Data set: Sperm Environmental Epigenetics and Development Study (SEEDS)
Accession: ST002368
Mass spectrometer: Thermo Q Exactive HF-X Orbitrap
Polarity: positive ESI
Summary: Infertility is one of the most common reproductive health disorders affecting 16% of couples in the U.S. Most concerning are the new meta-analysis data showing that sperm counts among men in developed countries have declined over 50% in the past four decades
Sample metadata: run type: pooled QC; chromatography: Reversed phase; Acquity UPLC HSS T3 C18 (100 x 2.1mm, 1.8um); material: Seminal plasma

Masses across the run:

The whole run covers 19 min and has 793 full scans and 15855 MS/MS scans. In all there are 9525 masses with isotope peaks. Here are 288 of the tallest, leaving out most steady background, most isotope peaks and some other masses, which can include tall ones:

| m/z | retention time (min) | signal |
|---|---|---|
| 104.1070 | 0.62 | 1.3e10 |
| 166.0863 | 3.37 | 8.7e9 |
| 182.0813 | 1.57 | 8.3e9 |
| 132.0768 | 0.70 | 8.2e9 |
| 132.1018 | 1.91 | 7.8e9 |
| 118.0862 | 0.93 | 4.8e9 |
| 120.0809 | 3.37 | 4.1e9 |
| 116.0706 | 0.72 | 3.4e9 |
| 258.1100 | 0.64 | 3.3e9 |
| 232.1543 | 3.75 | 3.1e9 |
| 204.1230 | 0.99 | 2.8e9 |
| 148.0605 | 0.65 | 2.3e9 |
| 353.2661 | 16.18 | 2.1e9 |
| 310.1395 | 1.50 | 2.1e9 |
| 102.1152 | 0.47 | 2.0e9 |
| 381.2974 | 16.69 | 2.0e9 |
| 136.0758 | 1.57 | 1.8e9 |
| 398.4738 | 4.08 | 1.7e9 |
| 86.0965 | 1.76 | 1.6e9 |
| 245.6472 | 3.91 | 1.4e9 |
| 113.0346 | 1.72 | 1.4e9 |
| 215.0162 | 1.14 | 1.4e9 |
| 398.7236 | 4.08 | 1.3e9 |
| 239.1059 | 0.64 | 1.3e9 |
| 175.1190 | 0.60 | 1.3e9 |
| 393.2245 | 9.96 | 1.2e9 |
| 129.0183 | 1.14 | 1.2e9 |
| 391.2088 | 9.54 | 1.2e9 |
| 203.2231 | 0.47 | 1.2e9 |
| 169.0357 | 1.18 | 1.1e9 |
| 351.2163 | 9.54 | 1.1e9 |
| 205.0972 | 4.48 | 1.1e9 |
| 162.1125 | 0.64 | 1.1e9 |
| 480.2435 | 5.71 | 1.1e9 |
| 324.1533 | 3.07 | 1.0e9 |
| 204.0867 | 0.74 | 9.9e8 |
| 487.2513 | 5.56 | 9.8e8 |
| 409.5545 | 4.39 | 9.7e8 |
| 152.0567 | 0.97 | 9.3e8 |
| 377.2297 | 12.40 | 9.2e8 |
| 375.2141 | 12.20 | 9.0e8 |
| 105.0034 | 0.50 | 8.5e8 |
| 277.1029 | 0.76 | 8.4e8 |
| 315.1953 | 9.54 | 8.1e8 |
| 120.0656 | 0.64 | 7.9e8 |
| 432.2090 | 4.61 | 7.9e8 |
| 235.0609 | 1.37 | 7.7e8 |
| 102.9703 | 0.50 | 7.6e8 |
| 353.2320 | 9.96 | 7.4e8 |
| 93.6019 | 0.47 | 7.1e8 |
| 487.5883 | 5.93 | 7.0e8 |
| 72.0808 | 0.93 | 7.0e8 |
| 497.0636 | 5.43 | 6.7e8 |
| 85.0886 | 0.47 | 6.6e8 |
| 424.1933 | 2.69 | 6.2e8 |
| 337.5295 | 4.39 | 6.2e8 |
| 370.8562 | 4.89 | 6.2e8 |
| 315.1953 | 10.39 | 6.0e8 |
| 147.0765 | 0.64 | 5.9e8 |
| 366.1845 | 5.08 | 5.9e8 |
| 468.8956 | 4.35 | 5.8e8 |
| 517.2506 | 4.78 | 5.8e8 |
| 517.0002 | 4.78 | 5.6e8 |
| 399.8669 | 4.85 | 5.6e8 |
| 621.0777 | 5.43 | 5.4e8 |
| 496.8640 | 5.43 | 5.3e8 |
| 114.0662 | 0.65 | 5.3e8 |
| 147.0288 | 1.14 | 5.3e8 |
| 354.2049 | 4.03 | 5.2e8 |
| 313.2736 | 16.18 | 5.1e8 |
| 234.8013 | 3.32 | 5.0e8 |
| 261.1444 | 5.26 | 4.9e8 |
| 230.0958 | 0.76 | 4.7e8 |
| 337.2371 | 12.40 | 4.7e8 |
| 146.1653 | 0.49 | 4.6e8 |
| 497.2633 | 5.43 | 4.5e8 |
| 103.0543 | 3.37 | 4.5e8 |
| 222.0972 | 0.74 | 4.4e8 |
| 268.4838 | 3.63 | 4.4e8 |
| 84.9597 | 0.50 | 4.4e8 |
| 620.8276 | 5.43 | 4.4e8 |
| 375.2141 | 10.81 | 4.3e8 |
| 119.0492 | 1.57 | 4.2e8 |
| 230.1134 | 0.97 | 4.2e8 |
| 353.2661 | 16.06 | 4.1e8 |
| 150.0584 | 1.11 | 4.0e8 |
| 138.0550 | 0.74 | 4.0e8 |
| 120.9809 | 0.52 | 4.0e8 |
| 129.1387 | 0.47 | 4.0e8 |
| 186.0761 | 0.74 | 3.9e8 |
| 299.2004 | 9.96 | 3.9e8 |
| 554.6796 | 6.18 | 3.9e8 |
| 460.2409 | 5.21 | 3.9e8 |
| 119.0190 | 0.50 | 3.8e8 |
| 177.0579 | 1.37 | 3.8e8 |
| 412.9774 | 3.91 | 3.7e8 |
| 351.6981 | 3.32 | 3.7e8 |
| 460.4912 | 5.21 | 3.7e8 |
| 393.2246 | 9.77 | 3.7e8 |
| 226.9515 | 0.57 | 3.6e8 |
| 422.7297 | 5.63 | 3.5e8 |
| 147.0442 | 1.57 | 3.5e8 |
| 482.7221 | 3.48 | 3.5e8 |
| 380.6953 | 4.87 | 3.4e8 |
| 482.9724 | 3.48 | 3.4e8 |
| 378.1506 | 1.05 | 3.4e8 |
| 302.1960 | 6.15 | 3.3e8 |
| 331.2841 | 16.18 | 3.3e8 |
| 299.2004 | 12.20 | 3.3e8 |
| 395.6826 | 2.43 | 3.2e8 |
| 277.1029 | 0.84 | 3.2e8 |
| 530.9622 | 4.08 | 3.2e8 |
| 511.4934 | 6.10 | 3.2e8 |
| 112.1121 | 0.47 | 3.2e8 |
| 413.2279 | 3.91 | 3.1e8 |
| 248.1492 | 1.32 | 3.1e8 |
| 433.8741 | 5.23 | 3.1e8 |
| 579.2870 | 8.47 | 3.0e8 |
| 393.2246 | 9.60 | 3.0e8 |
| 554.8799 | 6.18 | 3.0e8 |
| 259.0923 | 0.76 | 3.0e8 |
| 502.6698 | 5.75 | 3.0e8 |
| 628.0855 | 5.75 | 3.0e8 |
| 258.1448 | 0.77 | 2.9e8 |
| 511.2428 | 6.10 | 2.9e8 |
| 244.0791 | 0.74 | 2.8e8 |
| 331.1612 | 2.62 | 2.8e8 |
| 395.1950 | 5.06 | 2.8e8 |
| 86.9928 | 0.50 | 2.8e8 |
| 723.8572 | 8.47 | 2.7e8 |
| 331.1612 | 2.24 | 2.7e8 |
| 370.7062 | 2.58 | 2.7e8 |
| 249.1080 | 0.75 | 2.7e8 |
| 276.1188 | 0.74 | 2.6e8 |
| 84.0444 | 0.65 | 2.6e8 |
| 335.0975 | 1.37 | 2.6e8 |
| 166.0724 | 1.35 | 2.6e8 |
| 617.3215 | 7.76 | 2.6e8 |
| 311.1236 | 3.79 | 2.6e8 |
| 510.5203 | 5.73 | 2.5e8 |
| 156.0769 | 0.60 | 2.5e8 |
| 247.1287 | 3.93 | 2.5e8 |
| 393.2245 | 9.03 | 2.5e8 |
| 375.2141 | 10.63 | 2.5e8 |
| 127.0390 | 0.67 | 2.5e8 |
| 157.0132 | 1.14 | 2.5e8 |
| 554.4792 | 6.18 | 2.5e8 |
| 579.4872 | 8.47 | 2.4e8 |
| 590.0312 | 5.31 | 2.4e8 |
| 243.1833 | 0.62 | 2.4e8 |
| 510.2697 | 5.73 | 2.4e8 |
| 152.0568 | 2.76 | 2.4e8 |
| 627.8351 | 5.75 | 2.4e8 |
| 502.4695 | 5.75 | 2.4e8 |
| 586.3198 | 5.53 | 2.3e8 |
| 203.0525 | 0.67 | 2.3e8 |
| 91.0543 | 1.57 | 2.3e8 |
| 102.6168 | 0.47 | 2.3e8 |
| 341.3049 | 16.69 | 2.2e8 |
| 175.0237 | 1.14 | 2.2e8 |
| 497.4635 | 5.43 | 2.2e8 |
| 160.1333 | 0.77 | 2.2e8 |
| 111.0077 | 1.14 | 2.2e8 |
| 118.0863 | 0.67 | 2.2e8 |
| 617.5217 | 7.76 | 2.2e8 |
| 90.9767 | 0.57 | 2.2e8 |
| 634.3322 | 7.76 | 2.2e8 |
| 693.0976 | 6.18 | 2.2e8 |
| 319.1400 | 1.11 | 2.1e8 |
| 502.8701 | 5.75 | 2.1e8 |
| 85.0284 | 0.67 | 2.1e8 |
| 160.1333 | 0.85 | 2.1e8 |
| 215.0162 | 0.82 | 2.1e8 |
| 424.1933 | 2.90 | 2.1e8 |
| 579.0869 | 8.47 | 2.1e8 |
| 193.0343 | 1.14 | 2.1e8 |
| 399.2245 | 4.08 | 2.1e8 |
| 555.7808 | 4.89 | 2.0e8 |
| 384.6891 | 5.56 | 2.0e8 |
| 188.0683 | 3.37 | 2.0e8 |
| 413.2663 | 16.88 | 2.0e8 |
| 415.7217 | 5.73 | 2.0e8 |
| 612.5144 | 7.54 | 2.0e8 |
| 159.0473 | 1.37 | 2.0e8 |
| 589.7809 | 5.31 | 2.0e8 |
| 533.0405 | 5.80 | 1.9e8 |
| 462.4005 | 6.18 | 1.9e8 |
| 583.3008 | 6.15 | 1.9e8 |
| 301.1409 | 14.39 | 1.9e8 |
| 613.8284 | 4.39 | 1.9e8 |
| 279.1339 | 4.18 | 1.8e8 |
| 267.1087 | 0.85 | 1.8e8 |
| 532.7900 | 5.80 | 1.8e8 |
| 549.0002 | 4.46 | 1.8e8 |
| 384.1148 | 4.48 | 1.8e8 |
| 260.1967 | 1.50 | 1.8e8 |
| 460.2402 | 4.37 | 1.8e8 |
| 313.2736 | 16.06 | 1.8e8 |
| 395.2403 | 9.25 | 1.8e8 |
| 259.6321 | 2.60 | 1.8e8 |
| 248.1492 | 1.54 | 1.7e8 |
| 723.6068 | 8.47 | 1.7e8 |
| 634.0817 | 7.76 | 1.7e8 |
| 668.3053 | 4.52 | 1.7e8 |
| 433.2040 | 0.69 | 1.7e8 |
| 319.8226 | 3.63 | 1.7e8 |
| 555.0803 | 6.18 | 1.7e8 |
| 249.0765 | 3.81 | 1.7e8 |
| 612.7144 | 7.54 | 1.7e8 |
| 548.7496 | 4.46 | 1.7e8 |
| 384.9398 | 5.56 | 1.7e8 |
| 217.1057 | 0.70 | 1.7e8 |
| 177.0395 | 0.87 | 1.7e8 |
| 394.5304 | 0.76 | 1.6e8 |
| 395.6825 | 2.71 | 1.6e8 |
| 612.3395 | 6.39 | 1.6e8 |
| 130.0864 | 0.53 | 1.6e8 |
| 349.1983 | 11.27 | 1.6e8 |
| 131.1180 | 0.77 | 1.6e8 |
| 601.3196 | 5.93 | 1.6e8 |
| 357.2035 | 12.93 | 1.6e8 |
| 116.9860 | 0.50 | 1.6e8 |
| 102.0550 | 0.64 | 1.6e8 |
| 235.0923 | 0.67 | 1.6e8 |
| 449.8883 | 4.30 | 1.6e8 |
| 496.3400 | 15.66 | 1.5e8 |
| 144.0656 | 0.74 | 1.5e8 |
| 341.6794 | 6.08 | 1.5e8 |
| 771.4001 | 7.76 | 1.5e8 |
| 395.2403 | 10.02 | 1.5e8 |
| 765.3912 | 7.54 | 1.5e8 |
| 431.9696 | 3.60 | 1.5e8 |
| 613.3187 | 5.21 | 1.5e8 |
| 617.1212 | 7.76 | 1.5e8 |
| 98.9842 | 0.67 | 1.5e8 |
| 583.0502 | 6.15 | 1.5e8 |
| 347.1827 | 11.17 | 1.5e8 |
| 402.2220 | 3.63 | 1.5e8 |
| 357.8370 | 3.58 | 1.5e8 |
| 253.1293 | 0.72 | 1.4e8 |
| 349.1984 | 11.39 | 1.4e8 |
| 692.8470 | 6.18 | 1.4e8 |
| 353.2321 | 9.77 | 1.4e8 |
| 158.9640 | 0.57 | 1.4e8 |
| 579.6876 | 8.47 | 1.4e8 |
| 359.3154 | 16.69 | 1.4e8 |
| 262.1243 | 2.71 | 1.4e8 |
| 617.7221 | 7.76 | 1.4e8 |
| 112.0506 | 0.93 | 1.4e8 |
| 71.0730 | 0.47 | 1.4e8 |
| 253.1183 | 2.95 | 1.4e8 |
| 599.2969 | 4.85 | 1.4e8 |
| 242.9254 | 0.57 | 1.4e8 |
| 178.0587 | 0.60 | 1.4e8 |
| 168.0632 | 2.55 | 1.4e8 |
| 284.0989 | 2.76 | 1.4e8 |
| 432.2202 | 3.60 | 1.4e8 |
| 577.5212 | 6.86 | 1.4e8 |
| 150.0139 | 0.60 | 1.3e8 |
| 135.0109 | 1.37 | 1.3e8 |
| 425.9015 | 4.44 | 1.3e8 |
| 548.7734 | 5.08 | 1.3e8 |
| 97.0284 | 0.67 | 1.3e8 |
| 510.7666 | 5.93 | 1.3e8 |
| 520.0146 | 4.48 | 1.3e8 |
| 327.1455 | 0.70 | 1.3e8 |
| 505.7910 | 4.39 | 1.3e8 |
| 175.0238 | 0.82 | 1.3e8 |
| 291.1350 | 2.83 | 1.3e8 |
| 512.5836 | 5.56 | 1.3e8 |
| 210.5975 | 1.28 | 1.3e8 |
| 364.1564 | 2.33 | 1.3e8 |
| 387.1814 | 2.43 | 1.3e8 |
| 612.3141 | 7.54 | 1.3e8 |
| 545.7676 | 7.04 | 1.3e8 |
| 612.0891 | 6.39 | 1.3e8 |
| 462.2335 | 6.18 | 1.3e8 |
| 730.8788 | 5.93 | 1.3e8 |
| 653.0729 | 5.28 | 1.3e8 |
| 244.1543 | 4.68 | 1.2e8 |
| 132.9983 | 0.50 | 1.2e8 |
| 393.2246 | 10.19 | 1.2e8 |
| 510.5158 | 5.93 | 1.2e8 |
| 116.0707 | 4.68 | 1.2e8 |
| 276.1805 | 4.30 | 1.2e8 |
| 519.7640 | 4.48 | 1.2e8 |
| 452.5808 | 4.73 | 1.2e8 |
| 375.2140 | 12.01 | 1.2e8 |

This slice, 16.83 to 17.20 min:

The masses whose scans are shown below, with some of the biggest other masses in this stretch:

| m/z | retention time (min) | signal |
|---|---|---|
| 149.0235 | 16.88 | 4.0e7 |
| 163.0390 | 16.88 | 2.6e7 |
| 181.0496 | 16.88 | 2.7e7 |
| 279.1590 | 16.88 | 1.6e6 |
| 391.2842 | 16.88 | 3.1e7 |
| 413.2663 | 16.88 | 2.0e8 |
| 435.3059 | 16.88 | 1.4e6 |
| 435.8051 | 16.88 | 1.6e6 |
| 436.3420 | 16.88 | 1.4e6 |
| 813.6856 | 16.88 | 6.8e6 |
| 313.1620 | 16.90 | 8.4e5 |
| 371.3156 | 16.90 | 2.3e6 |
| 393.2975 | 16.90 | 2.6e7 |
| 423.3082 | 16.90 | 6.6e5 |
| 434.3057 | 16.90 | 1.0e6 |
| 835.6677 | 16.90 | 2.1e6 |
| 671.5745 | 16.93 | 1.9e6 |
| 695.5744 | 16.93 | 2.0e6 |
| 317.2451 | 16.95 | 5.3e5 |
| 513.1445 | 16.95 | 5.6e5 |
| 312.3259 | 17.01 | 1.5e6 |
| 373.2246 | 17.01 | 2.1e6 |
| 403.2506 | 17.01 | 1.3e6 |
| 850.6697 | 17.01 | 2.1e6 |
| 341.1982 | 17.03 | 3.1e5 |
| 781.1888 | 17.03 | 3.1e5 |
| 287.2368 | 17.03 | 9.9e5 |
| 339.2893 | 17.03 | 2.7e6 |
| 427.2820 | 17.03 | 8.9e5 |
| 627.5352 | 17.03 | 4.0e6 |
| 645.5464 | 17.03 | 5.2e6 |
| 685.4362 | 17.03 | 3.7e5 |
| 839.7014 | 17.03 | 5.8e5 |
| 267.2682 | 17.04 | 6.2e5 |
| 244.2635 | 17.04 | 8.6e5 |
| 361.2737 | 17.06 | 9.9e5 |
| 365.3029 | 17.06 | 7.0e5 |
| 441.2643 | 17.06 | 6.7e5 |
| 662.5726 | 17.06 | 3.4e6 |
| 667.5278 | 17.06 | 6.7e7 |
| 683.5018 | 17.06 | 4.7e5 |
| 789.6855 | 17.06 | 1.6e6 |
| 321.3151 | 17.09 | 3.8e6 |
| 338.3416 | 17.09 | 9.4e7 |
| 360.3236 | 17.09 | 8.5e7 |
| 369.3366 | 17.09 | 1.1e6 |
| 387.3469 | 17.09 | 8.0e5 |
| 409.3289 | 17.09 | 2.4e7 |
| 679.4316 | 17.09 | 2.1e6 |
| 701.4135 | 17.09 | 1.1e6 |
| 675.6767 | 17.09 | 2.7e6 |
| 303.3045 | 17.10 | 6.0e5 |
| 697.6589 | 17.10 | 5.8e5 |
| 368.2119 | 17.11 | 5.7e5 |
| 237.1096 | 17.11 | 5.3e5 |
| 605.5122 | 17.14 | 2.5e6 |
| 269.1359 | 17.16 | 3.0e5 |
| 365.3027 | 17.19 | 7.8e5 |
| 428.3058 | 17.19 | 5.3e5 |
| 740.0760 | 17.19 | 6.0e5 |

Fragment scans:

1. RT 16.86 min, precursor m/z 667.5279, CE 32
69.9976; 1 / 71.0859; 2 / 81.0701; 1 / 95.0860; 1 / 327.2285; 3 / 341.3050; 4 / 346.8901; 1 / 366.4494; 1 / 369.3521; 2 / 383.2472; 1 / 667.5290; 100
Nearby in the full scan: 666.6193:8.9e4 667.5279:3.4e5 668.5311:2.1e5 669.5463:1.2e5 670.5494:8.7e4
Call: Tentative composition C41H72NaO5+.
Assigned peaks: m/z 667.5290 C41H72NaO5+ precursor; m/z 369.3521 C27H45+; m/z 341.3050 C21H41O3+; m/z 327.2285 C20H32NaO2+; m/z 95.0860 C7H11+; m/z 81.0701 C6H9+; m/z 71.0859 C5H11+

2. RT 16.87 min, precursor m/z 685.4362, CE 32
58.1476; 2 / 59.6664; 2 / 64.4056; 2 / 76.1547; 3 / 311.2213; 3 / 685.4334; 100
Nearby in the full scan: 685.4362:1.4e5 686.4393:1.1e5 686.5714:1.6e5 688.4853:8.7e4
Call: The ion is C42H63NaO4P+. Another ion of the same compound would help confirm this.

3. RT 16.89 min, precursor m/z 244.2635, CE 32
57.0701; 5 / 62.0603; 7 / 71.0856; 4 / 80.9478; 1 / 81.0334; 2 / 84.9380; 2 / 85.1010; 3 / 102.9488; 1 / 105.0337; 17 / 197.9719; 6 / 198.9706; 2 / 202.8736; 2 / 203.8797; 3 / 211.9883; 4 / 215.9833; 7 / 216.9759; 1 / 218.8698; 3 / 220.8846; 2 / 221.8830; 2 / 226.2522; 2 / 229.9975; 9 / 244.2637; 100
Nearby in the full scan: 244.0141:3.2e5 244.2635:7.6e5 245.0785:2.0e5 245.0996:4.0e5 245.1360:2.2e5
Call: Likely formula C15H33NO ([M+H]+, ion C15H34NO+).

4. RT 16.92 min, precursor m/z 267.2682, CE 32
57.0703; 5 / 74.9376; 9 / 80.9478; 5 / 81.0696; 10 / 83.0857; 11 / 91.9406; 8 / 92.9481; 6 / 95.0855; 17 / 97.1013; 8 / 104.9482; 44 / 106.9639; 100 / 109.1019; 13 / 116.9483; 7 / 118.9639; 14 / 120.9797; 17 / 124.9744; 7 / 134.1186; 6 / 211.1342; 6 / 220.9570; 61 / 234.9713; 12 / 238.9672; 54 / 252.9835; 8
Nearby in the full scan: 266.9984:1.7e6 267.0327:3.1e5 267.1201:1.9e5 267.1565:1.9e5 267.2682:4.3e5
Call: Tentative composition C18H35O+. Some main peaks are unassigned, so the spectrum may be mixed. The spectrum may be mixed.

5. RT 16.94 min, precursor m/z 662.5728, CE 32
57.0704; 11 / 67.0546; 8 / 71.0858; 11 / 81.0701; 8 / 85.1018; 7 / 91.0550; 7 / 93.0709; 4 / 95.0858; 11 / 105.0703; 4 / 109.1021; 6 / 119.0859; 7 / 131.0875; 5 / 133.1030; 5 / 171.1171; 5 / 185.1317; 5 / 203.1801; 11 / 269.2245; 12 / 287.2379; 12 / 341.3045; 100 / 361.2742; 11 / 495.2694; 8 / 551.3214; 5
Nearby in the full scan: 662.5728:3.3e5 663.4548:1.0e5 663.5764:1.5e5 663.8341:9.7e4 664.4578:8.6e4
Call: Elutes with scan 1, and together they fit one molecule, C41H72O5, as [M+Na]+ there and [M+NH4]+ here. [M+NH4]+ of C41H72O5. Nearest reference: DG 18:0_20:4; the fit is partial. Double-bond positions are not determined.
Assigned peaks: m/z 361.2742 C23H37O3+; m/z 341.3045 C21H41O3+; m/z 287.2379 C20H31O+; m/z 203.1801 C15H23+; m/z 185.1317 C14H17+; m/z 171.1171 C13H15+; m/z 119.0859 C9H11+; m/z 109.1021 C8H13+; m/z 105.0703 C8H9+; m/z 95.0858 C7H11+; m/z 93.0709 C7H9+; m/z 91.0550 C7H7+

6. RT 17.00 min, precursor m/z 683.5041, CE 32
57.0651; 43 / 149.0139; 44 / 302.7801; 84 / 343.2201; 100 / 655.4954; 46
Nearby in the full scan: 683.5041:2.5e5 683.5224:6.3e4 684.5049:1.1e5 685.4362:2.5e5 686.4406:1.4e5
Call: Elutes with scan 5, and together they fit one molecule, C41H72O5, as [M+NH4]+ there and [M+K]+ here. That would make the ion C41H72KO5+.

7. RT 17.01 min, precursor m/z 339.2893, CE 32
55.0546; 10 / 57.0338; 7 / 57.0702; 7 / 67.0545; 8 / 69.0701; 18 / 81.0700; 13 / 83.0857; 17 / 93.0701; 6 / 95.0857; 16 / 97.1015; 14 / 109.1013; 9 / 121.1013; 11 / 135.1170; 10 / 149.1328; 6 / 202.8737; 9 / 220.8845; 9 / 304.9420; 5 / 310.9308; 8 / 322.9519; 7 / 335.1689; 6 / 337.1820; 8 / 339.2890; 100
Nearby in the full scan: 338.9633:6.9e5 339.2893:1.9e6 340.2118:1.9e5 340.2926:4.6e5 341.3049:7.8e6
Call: The ion is C21H39O3+. May be an in-source fragment.
Assigned peaks: m/z 339.2890 C21H39O3+ precursor; m/z 149.1328 C11H17+; m/z 135.1170 C10H15+; m/z 121.1013 C9H13+; m/z 109.1013 C8H13+; m/z 97.1015 C7H13+; m/z 95.0857 C7H11+; m/z 93.0701 C7H9+; m/z 83.0857 C6H11+; m/z 81.0700 C6H9+; m/z 69.0701 C5H9+; m/z 67.0545 C5H7+; m/z 57.0702 C4H9+; m/z 57.0338 C3H5O+; m/z 55.0546 C4H7+

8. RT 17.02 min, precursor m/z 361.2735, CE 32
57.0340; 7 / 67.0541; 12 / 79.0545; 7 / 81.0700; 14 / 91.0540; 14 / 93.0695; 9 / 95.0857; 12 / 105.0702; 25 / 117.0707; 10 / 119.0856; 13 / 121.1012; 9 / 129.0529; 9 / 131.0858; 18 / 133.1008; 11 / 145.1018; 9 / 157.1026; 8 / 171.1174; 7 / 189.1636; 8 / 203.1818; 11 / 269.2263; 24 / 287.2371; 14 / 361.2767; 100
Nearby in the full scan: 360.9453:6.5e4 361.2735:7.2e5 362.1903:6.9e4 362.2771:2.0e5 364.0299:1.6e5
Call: Elutes with scan 5, whose fragments include this mass, so it may be a piece formed before the scan. Without that clue: Fragments with one fitting formula: 171.1174 C13H15+, 145.1018 C11H13+, 133.1008 C10H13+, 131.0858 C10H11+, 121.1012 C9H13+, 119.0856 C9H11+, 105.0702 C8H9+, 95.0857 C7H11+, 93.0695 C7H9+, 91.0540 C7H7+, 81.0700 C6H9+, 79.0545 C6H7+, 67.0541 C5H7+, 57.0340 C3H5O+. Often a marker: 91.0540 (benzyl or tropylium); isomers are possible. Formula: undetermined. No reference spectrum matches.

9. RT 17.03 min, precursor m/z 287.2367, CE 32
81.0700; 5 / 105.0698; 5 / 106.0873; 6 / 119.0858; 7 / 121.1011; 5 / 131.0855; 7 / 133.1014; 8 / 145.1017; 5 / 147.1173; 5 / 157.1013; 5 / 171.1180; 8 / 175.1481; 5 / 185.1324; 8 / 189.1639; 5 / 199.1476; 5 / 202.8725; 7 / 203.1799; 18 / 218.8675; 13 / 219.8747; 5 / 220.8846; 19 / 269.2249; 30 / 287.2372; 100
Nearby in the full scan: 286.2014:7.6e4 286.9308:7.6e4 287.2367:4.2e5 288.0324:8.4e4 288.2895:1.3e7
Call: Appears at about the same time as scan 5, whose fragments include this mass, so it may be a piece formed before the scan. From this scan alone: The ion is C20H31O+.
Assigned peaks: m/z 287.2372 C20H31O+ precursor; m/z 203.1799 C15H23+ (loss of C5H8O); m/z 199.1476 C15H19+ (loss of C5H12O); m/z 189.1639 C14H21+ (loss of C6H10O); m/z 185.1324 C14H17+; m/z 175.1481 C13H19+; m/z 157.1013 C12H13+; m/z 147.1173 C11H15+; m/z 145.1017 C11H13+; m/z 133.1014 C10H13+; m/z 131.0855 C10H11+; m/z 121.1011 C9H13+; m/z 119.0858 C9H11+; m/z 105.0698 C8H9+; m/z 81.0700 C6H9+

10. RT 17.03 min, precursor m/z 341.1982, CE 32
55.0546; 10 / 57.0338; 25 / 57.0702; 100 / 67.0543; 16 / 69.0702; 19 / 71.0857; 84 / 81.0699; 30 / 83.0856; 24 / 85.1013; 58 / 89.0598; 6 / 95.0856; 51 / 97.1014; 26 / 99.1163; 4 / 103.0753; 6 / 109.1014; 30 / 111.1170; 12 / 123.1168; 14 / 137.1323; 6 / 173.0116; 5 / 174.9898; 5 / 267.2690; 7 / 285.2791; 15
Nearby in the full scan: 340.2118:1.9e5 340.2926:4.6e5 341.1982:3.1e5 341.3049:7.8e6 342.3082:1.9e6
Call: Fragments with one fitting formula: 137.1323 C10H17+, 123.1168 C9H15+, 111.1170 C8H15+, 109.1014 C8H13+, 103.0753 C5H11O2+, 97.1014 C7H13+, 95.0856 C7H11+, 89.0598 C4H9O2+, 85.1013 C6H13+, 83.0856 C6H11+, 81.0699 C6H9+, 71.0857 C5H11+, 69.0702 C5H9+, 67.0543 C5H7+, 57.0702 C4H9+, 57.0338 C3H5O+, 55.0546 C4H7+. Candidate ion formulas, none certain: C19H25N4O2+, score 0.08. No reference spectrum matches. The spectrum may be mixed.

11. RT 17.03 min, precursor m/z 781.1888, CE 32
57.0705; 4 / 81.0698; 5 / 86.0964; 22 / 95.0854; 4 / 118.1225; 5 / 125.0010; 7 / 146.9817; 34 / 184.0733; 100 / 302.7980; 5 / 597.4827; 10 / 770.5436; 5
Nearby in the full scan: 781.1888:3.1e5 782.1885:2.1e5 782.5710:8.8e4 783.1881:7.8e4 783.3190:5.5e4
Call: Fragments with one fitting formula: 118.1225 C6H16NO+, 86.0964 C5H12N+. Formula: undetermined. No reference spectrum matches.

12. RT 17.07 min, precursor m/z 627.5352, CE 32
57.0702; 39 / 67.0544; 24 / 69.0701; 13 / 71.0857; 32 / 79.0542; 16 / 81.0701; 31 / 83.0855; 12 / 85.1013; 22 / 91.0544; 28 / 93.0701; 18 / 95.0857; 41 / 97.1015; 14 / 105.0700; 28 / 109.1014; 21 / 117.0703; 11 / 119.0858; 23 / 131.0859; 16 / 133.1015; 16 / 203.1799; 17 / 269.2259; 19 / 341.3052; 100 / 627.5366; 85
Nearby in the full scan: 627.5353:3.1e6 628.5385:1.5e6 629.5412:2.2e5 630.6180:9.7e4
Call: Elutes with scan 5, and together they fit one molecule, C41H72O5, as [M+NH4]+ there and [M+H-H2O]+ here. So this ion is probably C41H71O4+.
Assigned peaks: m/z 627.5366 C41H71O4+ precursor; m/z 341.3052 C21H41O3+; m/z 269.2259 C20H29+; m/z 203.1799 C15H23+; m/z 133.1015 C10H13+; m/z 131.0859 C10H11+; m/z 119.0858 C9H11+; m/z 117.0703 C9H9+; m/z 109.1014 C8H13+; m/z 105.0700 C8H9+; m/z 97.1015 C7H13+; m/z 95.0857 C7H11+; m/z 93.0701 C7H9+; m/z 91.0544 C7H7+; m/z 85.1013 C6H13+; m/z 83.0855 C6H11+; m/z 81.0701 C6H9+; m/z 79.0542 C6H7+; m/z 71.0857 C5H11+; m/z 69.0701 C5H9+; m/z 67.0544 C5H7+; m/z 57.0702 C4H9+

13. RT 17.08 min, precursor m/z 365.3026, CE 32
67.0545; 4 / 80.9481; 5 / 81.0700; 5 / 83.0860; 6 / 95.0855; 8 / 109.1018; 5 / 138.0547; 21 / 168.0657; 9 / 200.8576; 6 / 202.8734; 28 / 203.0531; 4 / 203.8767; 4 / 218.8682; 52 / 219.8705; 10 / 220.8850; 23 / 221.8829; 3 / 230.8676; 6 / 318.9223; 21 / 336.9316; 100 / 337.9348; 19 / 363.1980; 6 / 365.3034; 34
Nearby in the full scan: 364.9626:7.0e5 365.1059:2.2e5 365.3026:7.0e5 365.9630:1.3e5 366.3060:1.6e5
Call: Fragments with one fitting formula: 138.0547 C7H8NO2+, 95.0855 C7H11+, 83.0860 C6H11+, 81.0700 C6H9+. Formula: undetermined. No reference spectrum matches. The spectrum may be mixed.

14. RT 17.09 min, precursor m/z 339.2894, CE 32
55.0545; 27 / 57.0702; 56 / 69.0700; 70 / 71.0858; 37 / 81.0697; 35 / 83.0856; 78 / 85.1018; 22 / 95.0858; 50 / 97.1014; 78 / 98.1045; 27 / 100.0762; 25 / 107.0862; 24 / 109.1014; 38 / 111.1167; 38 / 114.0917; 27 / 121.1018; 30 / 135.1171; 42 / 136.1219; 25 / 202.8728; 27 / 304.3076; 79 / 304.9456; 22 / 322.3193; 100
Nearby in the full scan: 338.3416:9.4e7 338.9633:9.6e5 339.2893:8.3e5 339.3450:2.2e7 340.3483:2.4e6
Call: The ion is C21H39O3+. May be an in-source fragment. The spectrum may be mixed.
Assigned peaks: m/z 135.1171 C10H15+; m/z 121.1018 C9H13+; m/z 111.1167 C8H15+; m/z 109.1014 C8H13+; m/z 107.0862 C8H11+; m/z 97.1014 C7H13+; m/z 95.0858 C7H11+; m/z 85.1018 C6H13+; m/z 83.0856 C6H11+; m/z 81.0697 C6H9+; m/z 71.0858 C5H11+; m/z 69.0700 C5H9+; m/z 57.0702 C4H9+; m/z 55.0545 C4H7+

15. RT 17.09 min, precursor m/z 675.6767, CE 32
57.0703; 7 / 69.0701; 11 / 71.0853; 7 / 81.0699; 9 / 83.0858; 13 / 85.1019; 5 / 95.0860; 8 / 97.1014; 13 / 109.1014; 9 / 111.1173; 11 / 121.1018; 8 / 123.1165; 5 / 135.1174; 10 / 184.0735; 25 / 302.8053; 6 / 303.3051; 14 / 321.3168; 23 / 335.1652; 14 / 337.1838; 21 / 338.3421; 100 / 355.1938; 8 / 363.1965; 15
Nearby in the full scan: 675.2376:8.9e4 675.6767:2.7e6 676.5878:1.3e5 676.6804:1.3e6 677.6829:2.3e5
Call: The ion is C44H87N2O2+. This scan alone may not settle the call.
Assigned peaks: m/z 338.3421 C22H44NO+; m/z 303.3051 C22H39+; m/z 135.1174 C10H15+; m/z 123.1165 C9H15+; m/z 121.1018 C9H13+; m/z 111.1173 C8H15+; m/z 109.1014 C8H13+; m/z 97.1014 C7H13+; m/z 95.0860 C7H11+; m/z 85.1019 C6H13+; m/z 83.0858 C6H11+; m/z 81.0699 C6H9+; m/z 71.0853 C5H11+; m/z 69.0701 C5H9+; m/z 57.0703 C4H9+

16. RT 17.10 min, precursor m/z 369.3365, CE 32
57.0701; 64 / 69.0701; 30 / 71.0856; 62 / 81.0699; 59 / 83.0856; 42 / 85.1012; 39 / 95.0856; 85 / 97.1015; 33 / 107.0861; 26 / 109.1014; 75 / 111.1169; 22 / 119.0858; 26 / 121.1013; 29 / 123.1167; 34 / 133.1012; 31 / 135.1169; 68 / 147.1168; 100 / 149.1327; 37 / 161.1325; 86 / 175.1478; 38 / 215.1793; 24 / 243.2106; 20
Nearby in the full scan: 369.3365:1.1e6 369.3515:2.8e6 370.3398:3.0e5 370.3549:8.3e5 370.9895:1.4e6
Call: Candidate ion formulas, none certain: C23H45O3+, score 0.93. If C23H45O3+: assigned product ions: 175.1478 C13H19+, 161.1325 C12H17+, 149.1327 C11H17+, 147.1168 C11H15+, 135.1169 C10H15+, 133.1012 C10H13+, 123.1167 C9H15+, 121.1013 C9H13+, 119.0858 C9H11+, 111.1169 C8H15+, 109.1014 C8H13+, 107.0861 C8H11+, 97.1015 C7H13+, 95.0856 C7H11+, 85.1012 C6H13+, 83.0856 C6H11+, 81.0699 C6H9+, 71.0856 C5H11+, 69.0701 C5H9+, 57.0701 C4H9+. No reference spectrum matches. The spectrum may be mixed.

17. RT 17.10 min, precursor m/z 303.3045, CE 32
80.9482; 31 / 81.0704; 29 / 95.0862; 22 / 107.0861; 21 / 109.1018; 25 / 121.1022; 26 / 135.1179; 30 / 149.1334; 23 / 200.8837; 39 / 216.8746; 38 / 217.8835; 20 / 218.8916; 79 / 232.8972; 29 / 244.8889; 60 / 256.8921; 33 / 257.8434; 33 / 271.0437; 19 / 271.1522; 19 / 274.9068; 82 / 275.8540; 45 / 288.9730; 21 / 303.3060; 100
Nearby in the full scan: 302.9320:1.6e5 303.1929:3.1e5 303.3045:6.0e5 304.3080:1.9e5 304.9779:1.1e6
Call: The ion is C22H39+. This scan alone may not settle the call. Some main peaks are unassigned, so the spectrum may be mixed. The spectrum may be mixed.

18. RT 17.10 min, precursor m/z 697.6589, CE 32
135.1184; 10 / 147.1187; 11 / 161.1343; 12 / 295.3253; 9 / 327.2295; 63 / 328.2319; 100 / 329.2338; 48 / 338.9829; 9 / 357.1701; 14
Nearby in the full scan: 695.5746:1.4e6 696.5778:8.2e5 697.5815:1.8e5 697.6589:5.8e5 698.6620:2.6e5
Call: Tentative composition C44H86N2NaO2+. Another ion of the same compound would help confirm this.

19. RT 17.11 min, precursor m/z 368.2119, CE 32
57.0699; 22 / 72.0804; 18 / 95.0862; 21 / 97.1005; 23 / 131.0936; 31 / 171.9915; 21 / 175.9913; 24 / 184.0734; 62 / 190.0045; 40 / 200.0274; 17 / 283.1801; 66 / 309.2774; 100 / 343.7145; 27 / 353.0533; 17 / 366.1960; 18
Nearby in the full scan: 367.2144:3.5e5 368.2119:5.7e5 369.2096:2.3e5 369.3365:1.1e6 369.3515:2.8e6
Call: Fragments with one fitting formula: 95.0862 C7H11+, 72.0804 C4H10N+, 57.0699 C4H9+. Formula: undetermined. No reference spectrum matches.

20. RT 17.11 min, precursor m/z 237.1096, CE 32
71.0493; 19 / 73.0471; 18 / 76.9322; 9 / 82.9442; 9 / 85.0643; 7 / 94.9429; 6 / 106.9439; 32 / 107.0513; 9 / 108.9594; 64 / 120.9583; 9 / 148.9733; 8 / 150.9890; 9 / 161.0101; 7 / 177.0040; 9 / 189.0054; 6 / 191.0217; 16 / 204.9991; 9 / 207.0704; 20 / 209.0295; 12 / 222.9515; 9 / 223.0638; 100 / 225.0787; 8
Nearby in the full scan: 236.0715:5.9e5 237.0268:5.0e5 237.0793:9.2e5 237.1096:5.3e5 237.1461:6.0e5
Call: Likely siloxane background ion. This scan alone may not settle the call. The spectrum may be mixed.

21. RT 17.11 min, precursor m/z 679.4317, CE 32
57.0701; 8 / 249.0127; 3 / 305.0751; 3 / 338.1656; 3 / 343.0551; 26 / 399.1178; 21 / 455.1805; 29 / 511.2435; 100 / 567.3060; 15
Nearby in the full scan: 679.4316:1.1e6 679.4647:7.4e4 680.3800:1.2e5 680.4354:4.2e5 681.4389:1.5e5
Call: Fragments with one fitting formula: 57.0701 C4H9+. Candidate ion formulas, none certain: C40H59N2O7+, score 0.48. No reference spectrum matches.

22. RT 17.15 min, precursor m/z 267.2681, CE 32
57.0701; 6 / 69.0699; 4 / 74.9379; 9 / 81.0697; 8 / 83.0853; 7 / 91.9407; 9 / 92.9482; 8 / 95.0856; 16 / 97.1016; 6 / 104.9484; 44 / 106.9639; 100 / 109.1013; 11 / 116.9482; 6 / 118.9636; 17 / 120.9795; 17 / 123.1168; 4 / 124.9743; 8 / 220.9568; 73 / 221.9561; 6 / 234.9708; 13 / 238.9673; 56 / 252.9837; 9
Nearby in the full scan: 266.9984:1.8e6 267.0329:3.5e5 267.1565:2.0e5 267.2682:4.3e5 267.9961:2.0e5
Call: Tentative composition C18H35O+. Some main peaks are unassigned, so the spectrum may be mixed. The spectrum may be mixed.

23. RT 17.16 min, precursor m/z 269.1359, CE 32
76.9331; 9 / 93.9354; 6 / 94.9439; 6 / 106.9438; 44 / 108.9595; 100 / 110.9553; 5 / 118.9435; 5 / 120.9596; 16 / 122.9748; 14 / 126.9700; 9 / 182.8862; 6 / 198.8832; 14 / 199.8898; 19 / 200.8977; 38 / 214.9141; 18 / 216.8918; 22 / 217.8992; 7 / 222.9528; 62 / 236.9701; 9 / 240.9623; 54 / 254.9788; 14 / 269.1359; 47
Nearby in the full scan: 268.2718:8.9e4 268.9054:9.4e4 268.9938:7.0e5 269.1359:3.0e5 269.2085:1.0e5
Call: Tentative composition C12H22NaO5+. The call may need more than this one scan. Some main peaks are unassigned, so the spectrum may be mixed. The spectrum may be mixed.

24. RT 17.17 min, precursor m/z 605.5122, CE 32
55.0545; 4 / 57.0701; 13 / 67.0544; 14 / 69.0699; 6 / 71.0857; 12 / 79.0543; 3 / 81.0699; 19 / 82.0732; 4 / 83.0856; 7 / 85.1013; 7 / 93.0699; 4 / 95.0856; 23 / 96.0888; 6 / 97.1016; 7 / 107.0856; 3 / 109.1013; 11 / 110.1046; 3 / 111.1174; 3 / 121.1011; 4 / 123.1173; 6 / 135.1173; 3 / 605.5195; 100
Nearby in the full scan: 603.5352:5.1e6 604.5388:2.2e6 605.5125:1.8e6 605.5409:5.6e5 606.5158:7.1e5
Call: Fragments with one fitting formula: 135.1173 C10H15+, 123.1173 C9H15+, 121.1011 C9H13+, 111.1174 C8H15+, 109.1013 C8H13+, 107.0856 C8H11+, 97.1016 C7H13+, 95.0856 C7H11+, 93.0699 C7H9+, 85.1013 C6H13+, 83.0856 C6H11+, 81.0699 C6H9+, 79.0543 C6H7+, 71.0857 C5H11+, 69.0699 C5H9+, 67.0544 C5H7+, 57.0701 C4H9+, 55.0545 C4H7+. Candidate ion formulas, none certain: C38H69O5+, score 0.41. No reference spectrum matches.

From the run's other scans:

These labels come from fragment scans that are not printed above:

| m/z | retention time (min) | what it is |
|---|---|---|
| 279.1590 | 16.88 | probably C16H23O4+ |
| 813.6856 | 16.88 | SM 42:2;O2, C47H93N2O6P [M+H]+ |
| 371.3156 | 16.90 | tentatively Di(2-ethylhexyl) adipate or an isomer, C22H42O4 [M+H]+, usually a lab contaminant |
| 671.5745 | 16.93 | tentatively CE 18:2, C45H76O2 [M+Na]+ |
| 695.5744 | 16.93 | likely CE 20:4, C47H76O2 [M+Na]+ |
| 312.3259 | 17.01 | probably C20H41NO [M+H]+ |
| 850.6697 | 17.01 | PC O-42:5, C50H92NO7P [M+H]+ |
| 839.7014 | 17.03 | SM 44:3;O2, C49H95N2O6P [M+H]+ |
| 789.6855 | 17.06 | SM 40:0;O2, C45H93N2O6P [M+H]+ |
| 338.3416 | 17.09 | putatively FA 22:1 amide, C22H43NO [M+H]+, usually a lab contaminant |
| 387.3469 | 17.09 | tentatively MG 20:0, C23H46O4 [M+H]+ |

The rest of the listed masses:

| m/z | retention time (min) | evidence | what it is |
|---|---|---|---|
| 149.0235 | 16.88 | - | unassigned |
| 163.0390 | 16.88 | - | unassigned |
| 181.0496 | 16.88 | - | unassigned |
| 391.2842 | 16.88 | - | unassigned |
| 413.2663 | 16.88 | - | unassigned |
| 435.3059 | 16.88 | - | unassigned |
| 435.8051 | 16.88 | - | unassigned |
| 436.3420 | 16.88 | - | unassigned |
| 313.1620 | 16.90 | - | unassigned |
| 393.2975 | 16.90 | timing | probably [M+Na]+ of the molecule that gives 371.3156 (tentatively Di(2-ethylhexyl) adipate or an isomer), usually a lab contaminant |
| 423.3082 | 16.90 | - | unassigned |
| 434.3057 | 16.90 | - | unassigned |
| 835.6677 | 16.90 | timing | probably [M+Na]+ of the molecule that gives 813.6856 (SM 42:2;O2) |
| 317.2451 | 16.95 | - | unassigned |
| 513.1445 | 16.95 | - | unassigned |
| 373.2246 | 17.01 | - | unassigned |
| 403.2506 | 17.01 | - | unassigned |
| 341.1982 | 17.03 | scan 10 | unassigned |
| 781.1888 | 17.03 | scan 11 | unassigned |
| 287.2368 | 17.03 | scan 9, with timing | C20H31O+, probably an in-source fragment of the molecule that gives 662.5726 (tentatively DG 18:0_20:4 or an isomer) |
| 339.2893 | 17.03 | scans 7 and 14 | C21H39O3+ |
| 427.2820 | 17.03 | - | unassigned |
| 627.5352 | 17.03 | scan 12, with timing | probably [M+H-H2O]+ of the molecule that gives 662.5726 (tentatively DG 18:0_20:4 or an isomer) |
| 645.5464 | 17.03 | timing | probably [M+H]+ of the molecule that gives 662.5726 (tentatively DG 18:0_20:4 or an isomer) |
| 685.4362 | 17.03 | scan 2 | probably C42H63NaO4P+ |
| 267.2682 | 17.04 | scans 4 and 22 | tentatively C18H35O+ (the spectrum may be mixed) |
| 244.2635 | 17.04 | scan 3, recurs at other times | probably C15H33NO [M+H]+ (perhaps background, or a peak's tail) |
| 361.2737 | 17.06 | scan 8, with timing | probably an in-source fragment of the molecule that gives 662.5726 (tentatively DG 18:0_20:4 or an isomer) |
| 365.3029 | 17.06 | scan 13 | unassigned |
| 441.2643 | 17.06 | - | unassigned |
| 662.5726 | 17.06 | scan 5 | tentatively DG 18:0_20:4 or an isomer, C41H72O5 [M+NH4]+ |
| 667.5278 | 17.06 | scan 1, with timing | probably [M+Na]+ of the molecule that gives 662.5726 (tentatively DG 18:0_20:4 or an isomer) |
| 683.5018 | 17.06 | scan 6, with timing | probably [M+K]+ of the molecule that gives 662.5726 (tentatively DG 18:0_20:4 or an isomer) |
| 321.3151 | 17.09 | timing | probably [M+H-NH3]+ of the molecule that gives 338.3416 (putatively FA 22:1 amide), usually a lab contaminant |
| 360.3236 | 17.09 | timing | probably [M+Na]+ of the molecule that gives 338.3416 (putatively FA 22:1 amide), usually a lab contaminant |
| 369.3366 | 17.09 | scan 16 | unassigned |
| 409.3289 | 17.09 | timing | probably [M+Na]+ of the molecule that gives 387.3469 (tentatively MG 20:0) |
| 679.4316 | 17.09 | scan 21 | unassigned |
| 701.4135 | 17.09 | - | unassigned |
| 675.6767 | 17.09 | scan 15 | probably C44H87N2O2+ |
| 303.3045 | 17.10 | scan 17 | probably C22H39+ (the spectrum may be mixed) |
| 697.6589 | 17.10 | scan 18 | tentatively C44H86N2NaO2+ |
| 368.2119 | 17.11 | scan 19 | unassigned |
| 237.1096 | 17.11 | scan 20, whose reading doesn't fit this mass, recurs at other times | unassigned (perhaps background, or a peak's tail) |
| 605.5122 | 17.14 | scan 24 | unassigned |
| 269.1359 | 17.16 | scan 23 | tentatively C12H22NaO5+ (the spectrum may be mixed) |
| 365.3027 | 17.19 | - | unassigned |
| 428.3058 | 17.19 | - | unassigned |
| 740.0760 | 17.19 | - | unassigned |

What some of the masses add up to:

- At 16.88 min, 2 masses probably come from one molecule, SM 42:2;O2 (C47H93N2O6P): 813.6856 [M+H]+ and 835.6677 [M+Na]+.
- At 16.90 min, 2 masses probably come from one molecule, tentatively Di(2-ethylhexyl) adipate or an isomer (C22H42O4), usually a lab contaminant: 371.3156 [M+H]+ and 393.2975 [M+Na]+.
- At 17.06 min, 7 masses probably come from one molecule, tentatively DG 18:0_20:4 or an isomer (C41H72O5): 662.5726 [M+NH4]+, 645.5464 [M+H]+, 667.5278 [M+Na]+, 683.5018 [M+K]+, 627.5352 [M+H-H2O]+, 287.2368 fragment and 361.2737 fragment.
- At 17.09 min, 3 masses probably come from one molecule, putatively FA 22:1 amide (C22H43NO), usually a lab contaminant: 338.3416 [M+H]+, 360.3236 [M+Na]+ and 321.3151 [M+H-NH3]+.
- At 17.09 min, 2 masses probably come from one molecule, tentatively MG 20:0 (C23H46O4): 387.3469 [M+H]+ and 409.3289 [M+Na]+.